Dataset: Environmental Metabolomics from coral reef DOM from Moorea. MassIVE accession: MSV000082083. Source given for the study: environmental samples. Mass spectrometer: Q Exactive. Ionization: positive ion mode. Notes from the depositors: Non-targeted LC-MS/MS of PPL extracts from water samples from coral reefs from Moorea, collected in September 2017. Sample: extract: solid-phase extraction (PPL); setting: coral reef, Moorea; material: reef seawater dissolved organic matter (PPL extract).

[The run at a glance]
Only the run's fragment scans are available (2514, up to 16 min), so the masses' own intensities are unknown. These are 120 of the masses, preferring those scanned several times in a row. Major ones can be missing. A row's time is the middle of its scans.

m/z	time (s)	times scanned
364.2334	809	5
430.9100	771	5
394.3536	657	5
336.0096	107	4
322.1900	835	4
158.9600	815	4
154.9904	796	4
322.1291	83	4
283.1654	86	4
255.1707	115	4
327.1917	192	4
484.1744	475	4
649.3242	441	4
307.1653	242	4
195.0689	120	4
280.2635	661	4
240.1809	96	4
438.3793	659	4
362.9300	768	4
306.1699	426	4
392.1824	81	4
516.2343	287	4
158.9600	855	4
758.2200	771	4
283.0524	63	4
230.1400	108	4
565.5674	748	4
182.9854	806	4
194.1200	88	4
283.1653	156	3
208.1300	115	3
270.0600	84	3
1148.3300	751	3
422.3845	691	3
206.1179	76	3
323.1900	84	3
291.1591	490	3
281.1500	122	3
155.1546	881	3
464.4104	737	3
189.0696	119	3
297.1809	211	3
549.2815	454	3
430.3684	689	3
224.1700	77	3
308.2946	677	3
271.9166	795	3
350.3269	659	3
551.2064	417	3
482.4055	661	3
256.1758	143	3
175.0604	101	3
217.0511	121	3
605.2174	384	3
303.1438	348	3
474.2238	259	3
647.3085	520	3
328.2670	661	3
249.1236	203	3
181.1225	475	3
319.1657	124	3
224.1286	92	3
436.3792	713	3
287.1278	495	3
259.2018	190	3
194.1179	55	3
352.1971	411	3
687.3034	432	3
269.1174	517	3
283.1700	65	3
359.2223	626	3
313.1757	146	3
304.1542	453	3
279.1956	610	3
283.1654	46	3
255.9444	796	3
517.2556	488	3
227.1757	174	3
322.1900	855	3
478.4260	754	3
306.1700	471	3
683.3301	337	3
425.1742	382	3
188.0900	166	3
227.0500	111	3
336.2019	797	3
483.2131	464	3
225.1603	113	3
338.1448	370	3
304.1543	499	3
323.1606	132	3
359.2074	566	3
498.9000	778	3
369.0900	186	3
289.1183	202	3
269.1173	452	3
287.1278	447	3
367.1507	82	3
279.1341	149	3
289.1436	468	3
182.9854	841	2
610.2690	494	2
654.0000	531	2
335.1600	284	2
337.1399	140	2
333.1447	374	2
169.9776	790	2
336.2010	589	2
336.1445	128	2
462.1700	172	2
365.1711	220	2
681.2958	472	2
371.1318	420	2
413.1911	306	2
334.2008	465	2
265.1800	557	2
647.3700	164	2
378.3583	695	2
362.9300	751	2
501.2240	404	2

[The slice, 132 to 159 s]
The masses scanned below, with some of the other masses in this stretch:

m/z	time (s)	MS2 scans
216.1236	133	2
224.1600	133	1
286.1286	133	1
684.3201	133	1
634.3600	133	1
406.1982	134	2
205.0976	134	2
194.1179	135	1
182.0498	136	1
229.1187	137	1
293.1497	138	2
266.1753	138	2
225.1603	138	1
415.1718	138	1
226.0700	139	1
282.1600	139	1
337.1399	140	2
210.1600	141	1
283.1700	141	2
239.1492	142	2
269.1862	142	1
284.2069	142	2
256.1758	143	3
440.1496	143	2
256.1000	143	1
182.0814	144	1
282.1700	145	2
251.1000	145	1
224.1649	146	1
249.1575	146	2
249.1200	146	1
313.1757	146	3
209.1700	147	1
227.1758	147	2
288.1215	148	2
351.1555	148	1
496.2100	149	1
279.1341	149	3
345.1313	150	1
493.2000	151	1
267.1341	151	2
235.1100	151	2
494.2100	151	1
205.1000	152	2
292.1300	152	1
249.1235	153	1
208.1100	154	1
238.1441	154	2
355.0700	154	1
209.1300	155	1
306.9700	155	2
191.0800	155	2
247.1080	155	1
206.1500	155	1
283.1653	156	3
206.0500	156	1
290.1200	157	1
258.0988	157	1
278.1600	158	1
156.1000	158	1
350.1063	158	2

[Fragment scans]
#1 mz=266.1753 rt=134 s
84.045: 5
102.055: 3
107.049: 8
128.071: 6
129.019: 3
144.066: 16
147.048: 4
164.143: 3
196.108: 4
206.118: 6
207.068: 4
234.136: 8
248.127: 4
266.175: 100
Assigned ions: 144.066 C6H10NO3+, 107.049 C7H7O+. Tentative composition C15H24NO3+.

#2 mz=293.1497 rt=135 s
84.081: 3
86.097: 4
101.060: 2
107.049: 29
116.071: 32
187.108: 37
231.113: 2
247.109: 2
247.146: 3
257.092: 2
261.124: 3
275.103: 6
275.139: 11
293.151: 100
Fragments: 275.139 C15H19N2O3+, 187.108 C8H15N2O3+, 116.071 C5H10NO2+, 107.049 C7H7O+. Ion formula C15H21N2O4+; adduct and structure open.

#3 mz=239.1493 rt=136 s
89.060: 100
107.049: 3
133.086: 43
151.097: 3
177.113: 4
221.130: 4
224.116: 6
Assigned ions: 177.113 C8H17O4+, 133.086 C6H13O3+, 89.060 C4H9O2+. Ion formula C10H23O6+; adduct and structure open. Possibly formed in the source.

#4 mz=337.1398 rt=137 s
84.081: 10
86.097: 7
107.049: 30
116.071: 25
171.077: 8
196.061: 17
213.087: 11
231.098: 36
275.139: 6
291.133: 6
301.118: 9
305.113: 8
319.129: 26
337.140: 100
C16H21N2O6+; most likely C16H20N2O6 as [M+H]+. No structure assigned.

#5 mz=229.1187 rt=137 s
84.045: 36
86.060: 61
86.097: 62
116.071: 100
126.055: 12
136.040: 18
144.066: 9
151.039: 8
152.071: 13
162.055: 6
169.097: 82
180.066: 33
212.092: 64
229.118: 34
Fragments: 212.092 C10H14NO4+, 169.097 C8H13N2O2+, 116.071 C5H10NO2+, 86.097 C5H12N+. C10H17N2O4+; most likely C10H16N2O4 as [M+H]+. No structure assigned.

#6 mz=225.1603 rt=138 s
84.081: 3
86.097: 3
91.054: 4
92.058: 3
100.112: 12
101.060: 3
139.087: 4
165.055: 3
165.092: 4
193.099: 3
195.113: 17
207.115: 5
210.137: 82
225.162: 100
Candidate ion formulas, none certain: C12H21N2O2+ 0.90. Assuming C12H21N2O2+: fragments: 195.113 C10H15N2O2+, 165.092 C10H13O2+, 100.112 C6H14N+, 91.054 C7H7+.

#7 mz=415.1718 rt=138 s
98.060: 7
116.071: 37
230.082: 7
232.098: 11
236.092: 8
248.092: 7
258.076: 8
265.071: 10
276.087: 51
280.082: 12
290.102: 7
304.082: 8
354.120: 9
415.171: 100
Likely metal adduct ion.

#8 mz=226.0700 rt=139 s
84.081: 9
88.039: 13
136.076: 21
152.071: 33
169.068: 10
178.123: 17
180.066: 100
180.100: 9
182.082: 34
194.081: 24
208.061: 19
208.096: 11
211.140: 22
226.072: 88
Tentative composition C10H12NO5+. The call may need more than this one scan.

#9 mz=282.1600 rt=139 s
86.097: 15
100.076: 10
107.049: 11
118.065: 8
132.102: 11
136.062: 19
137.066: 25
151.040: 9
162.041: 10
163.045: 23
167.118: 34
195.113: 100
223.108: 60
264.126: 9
Low-mass fragments fit 167.118 C9H15N2O+, 132.102 C6H14NO2+, 107.049 C7H7O+, 100.076 C5H10NO+, 86.097 C5H12N+. Commonly read as 86.097 (leucine or isoleucine immonium), though other structures fit.

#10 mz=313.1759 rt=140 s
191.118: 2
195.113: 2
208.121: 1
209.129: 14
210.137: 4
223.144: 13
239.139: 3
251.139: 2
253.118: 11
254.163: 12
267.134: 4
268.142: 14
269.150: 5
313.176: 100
Assigned ions: 253.118 C12H17N2O4+, 223.144 C12H19N2O2+, 209.129 C11H17N2O2+. Tentative composition C15H25N2O5+.

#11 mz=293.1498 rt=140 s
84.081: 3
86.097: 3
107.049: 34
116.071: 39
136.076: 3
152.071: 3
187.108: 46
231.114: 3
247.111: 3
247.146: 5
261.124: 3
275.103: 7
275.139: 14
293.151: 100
Fragments: 275.139 C15H19N2O3+, 187.108 C8H15N2O3+, 116.071 C5H10NO2+, 107.049 C7H7O+, 86.097 C5H12N+, 84.081 C5H10N+. Ion formula C15H21N2O4+; adduct and structure open.

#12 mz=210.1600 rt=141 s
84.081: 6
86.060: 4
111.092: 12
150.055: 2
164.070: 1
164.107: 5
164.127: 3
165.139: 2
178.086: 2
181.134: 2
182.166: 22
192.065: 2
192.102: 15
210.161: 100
Tentative composition C11H20N3O+. Another ion of the same compound would help confirm this.

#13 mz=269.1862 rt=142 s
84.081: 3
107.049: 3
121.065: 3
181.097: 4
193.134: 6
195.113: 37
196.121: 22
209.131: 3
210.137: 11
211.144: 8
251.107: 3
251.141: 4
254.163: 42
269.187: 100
Fragment formulas: 211.144 C11H19N2O2+, 195.113 C10H15N2O2+, 193.134 C11H17N2O+, 181.097 C9H13N2O2+, 107.049 C7H7O+, 84.081 C5H10N+. Tentative composition C14H25N2O3+.

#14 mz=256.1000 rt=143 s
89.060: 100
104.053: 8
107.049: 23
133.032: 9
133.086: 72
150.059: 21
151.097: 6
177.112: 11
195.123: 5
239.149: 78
Low-mass fragments fit 107.049 C7H7O+, 89.060 C4H9O2+. Commonly read as 89.060 (polyethylene glycol unit), though other structures fit.

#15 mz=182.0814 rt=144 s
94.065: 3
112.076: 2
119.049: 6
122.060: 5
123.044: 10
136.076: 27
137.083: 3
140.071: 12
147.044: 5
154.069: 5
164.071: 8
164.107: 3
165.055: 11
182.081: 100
Ion formula C9H12NO3+; adduct and structure open.

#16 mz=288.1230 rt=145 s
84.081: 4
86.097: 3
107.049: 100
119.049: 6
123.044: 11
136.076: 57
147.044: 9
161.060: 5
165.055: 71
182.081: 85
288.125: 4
Fragments: 182.081 C9H12NO3+, 165.055 C9H9O3+, 107.049 C7H7O+. C16H18NO4+; most likely C16H17NO4 as [M+H]+. No structure assigned. Likely class: Carboxylic acids and derivatives.

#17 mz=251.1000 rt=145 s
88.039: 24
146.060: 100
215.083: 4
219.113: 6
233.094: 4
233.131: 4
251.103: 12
Assigned product ions: 215.083 C12H11N2O2+, 146.060 C9H8NO+, 88.039 C3H6NO2+. C12H15N2O4+; most likely C12H14N2O4 as [M+H]+. No structure assigned.
Possible structures for C12H14N2O4 [M+H]+ (probability): 2-acetamido-4-(2-aminophenyl)-4-oxobutanoic acid, CC(=O)NC(CC(=O)c1ccccc1N)C(=O)O 13%; not listed 87%

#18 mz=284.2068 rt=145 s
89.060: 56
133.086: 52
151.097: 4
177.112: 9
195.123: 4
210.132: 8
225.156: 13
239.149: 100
Fragment formulas: 239.149 C10H23O6+, 151.097 C6H15O4+, 133.086 C6H13O3+, 89.060 C4H9O2+. [M+NH4]+ of C12H26O6; best candidate, uncertain: 3,6,9,12,15-Pentaoxaheptadecan-1-ol, CCOCCOCCOCCOCCOCCO.
Possible structures for C12H26O6 [M+NH4]+ (probability): 3,6,9,12,15-Pentaoxaheptadecan-1-ol, CCOCCOCCOCCOCCOCCO 53%; not listed 47%

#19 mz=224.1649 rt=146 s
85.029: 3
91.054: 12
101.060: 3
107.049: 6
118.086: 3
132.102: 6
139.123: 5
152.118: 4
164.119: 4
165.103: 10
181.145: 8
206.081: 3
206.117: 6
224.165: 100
Tentative composition C13H22NO2+.

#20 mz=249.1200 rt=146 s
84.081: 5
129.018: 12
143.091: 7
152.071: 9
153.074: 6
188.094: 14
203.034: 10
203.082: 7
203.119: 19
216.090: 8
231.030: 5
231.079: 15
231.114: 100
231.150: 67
Low-mass fragments fit 152.071 C8H10NO2+, 84.081 C5H10N+.

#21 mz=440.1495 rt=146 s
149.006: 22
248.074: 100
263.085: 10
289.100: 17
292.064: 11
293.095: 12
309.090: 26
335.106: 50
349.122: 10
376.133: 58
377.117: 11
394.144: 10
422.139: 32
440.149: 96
Assigned ions: 376.133 C18H22N3O4S+, 335.106 C16H19N2O4S+, 248.074 C13H14NO2S+. Tentative composition C19H26N3O7S+.

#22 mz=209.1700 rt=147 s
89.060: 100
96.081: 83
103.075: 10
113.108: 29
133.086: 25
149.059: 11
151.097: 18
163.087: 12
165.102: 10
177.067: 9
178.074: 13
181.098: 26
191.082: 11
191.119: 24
No annotation.

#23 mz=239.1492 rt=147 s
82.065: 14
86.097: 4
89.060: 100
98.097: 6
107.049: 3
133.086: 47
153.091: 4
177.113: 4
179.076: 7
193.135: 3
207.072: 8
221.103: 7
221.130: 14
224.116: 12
Assigned ions: 177.113 C8H17O4+, 153.091 C9H13O2+, 133.086 C6H13O3+, 89.060 C4H9O2+. Ion formula C10H23O6+; adduct and structure open. Likely class: Organooxygen compounds. Possibly formed in the source.

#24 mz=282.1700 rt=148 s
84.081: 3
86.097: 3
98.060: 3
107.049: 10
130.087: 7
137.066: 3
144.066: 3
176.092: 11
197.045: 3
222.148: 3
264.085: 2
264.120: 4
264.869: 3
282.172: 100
Fragments: 176.092 C7H14NO4+, 107.049 C7H7O+. C15H24NO4+; most likely C15H23NO4 as [M+H]+. No structure assigned.

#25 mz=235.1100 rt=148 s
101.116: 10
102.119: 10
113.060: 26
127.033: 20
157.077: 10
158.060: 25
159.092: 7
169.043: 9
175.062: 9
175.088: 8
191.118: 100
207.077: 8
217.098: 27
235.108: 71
Assigned product ions: 217.098 C12H13N2O2+, 191.118 C11H15N2O+. C12H15N2O3+; most likely C12H14N2O3 as [M+H]+. No structure assigned.

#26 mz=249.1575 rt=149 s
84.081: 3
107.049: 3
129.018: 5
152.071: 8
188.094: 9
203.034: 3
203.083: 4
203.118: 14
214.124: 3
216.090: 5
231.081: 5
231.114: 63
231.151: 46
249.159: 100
Unassigned.

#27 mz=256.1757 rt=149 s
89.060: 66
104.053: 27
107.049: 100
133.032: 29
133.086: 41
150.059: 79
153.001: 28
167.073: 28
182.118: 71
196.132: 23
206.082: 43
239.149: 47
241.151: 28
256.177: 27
Peaks explained: 239.149 C10H23O6+, 133.086 C6H13O3+, 107.049 C7H7O+, 89.060 C4H9O2+. Ion formula C10H26NO6+; adduct and structure open.

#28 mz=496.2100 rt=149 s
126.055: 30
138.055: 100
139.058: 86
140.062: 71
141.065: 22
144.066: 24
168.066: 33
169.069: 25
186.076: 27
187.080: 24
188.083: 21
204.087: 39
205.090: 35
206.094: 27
Low-mass fragments fit 168.066 C8H10NO3+, 144.066 C6H10NO3+, 138.055 C7H8NO2+, 126.055 C6H8NO2+.

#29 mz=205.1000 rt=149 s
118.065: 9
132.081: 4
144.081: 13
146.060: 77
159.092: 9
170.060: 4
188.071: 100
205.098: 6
No confident match or formula.

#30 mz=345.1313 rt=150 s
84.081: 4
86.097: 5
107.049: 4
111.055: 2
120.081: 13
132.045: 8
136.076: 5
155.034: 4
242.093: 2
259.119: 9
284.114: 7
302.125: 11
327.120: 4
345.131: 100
Tentative composition C14H21N2O8+. The call may need more than this one scan.
Possible structures for C14H17NO8 [M+NH4]+ (probability): Acetaminophen glucuronide, CC(=O)Nc1ccc(OC2OC(C(=O)O)C(O)C(O)C2O)cc1 53%; not listed 47%

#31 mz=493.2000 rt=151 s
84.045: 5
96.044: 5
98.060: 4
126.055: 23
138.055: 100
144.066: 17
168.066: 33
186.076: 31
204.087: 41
Candidate ion formulas, none certain: C24H33N2O7S+ 0.30. Low-mass fragments fit 168.066 C8H10NO3+, 144.066 C6H10NO3+, 138.055 C7H8NO2+, 126.055 C6H8NO2+, 84.045 C4H6NO+.

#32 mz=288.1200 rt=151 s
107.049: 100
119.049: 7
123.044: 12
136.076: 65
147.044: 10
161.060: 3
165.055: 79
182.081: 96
Candidate ion formulas, none certain: C11H18N3O6+ 0.28. Low-mass fragments fit 136.076 C8H10NO+, 123.044 C7H7O2+, 107.049 C7H7O+. Commonly read as 136.076 (tyrosine immonium), though other structures fit.

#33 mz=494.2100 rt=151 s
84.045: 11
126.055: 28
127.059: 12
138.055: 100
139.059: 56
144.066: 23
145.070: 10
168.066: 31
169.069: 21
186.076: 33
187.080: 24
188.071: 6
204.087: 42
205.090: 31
Low-mass fragments fit 168.066 C8H10NO3+, 144.066 C6H10NO3+, 138.055 C7H8NO2+, 126.055 C6H8NO2+, 84.045 C4H6NO+.

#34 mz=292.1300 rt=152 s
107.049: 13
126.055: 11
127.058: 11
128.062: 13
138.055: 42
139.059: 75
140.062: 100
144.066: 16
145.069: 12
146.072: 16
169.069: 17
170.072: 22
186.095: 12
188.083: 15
Candidate ion formulas, none certain: C14H18N3O4+ 0.25. Neutral losses: C6H10O4 to 146.072. Low-mass fragments fit 144.066 C6H10NO3+, 138.055 C7H8NO2+, 126.055 C6H8NO2+, 107.049 C7H7O+.

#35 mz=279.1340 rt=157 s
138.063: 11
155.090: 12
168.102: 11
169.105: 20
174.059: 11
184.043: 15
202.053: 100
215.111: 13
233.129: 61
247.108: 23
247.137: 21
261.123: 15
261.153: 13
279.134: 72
Tentative composition C14H19N2O4+. A better scan would help confirm this.

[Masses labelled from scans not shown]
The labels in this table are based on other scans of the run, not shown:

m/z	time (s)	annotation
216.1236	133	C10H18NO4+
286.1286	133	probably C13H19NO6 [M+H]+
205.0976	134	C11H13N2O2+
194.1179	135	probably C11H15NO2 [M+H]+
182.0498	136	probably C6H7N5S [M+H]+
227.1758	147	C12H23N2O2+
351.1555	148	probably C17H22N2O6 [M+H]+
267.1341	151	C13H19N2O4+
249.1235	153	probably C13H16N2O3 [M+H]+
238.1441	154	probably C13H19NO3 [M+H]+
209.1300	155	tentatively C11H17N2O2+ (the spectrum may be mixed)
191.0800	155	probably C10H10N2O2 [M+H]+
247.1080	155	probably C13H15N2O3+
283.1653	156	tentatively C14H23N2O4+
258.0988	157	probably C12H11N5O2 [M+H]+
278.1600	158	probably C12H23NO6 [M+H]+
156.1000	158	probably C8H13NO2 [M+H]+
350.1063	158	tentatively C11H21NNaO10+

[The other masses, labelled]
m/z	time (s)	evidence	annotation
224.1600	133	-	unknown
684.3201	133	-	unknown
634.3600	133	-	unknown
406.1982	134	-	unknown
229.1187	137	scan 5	probably C10H16N2O4 [M+H]+
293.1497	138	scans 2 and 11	C15H21N2O4+
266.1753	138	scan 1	tentatively C15H24NO3+
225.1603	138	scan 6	unknown
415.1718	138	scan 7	probably a metal adduct ion
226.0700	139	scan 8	tentatively C10H12NO5+
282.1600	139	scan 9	unknown
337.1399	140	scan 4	probably C16H20N2O6 [M+H]+
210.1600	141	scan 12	tentatively C11H20N3O+
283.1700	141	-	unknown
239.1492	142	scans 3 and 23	C10H23O6+, in a PEG-type series, so probably a contaminant
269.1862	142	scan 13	tentatively C14H25N2O3+
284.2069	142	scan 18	tentatively 3,6,9,12,15-Pentaoxaheptadecan-1-ol, C12H26O6 [M+NH4]+, usually a lab contaminant
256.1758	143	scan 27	probably C10H26NO6+
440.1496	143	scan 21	tentatively C19H26N3O7S+
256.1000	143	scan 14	unknown
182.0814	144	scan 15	C9H12NO3+
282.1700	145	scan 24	probably C15H23NO4 [M+H]+
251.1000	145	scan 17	probably C12H14N2O4 [M+H]+
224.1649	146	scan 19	tentatively C13H22NO2+
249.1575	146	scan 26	unknown
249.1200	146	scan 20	unknown
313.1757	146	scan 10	tentatively C15H25N2O5+
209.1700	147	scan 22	unknown
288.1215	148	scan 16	probably C16H17NO4 [M+H]+
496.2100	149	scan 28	unknown
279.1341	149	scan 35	tentatively C14H19N2O4+
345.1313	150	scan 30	tentatively C14H21N2O8+
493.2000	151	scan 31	unknown
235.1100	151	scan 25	probably C12H14N2O3 [M+H]+
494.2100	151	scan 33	unknown
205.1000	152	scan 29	unknown
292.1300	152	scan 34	unknown
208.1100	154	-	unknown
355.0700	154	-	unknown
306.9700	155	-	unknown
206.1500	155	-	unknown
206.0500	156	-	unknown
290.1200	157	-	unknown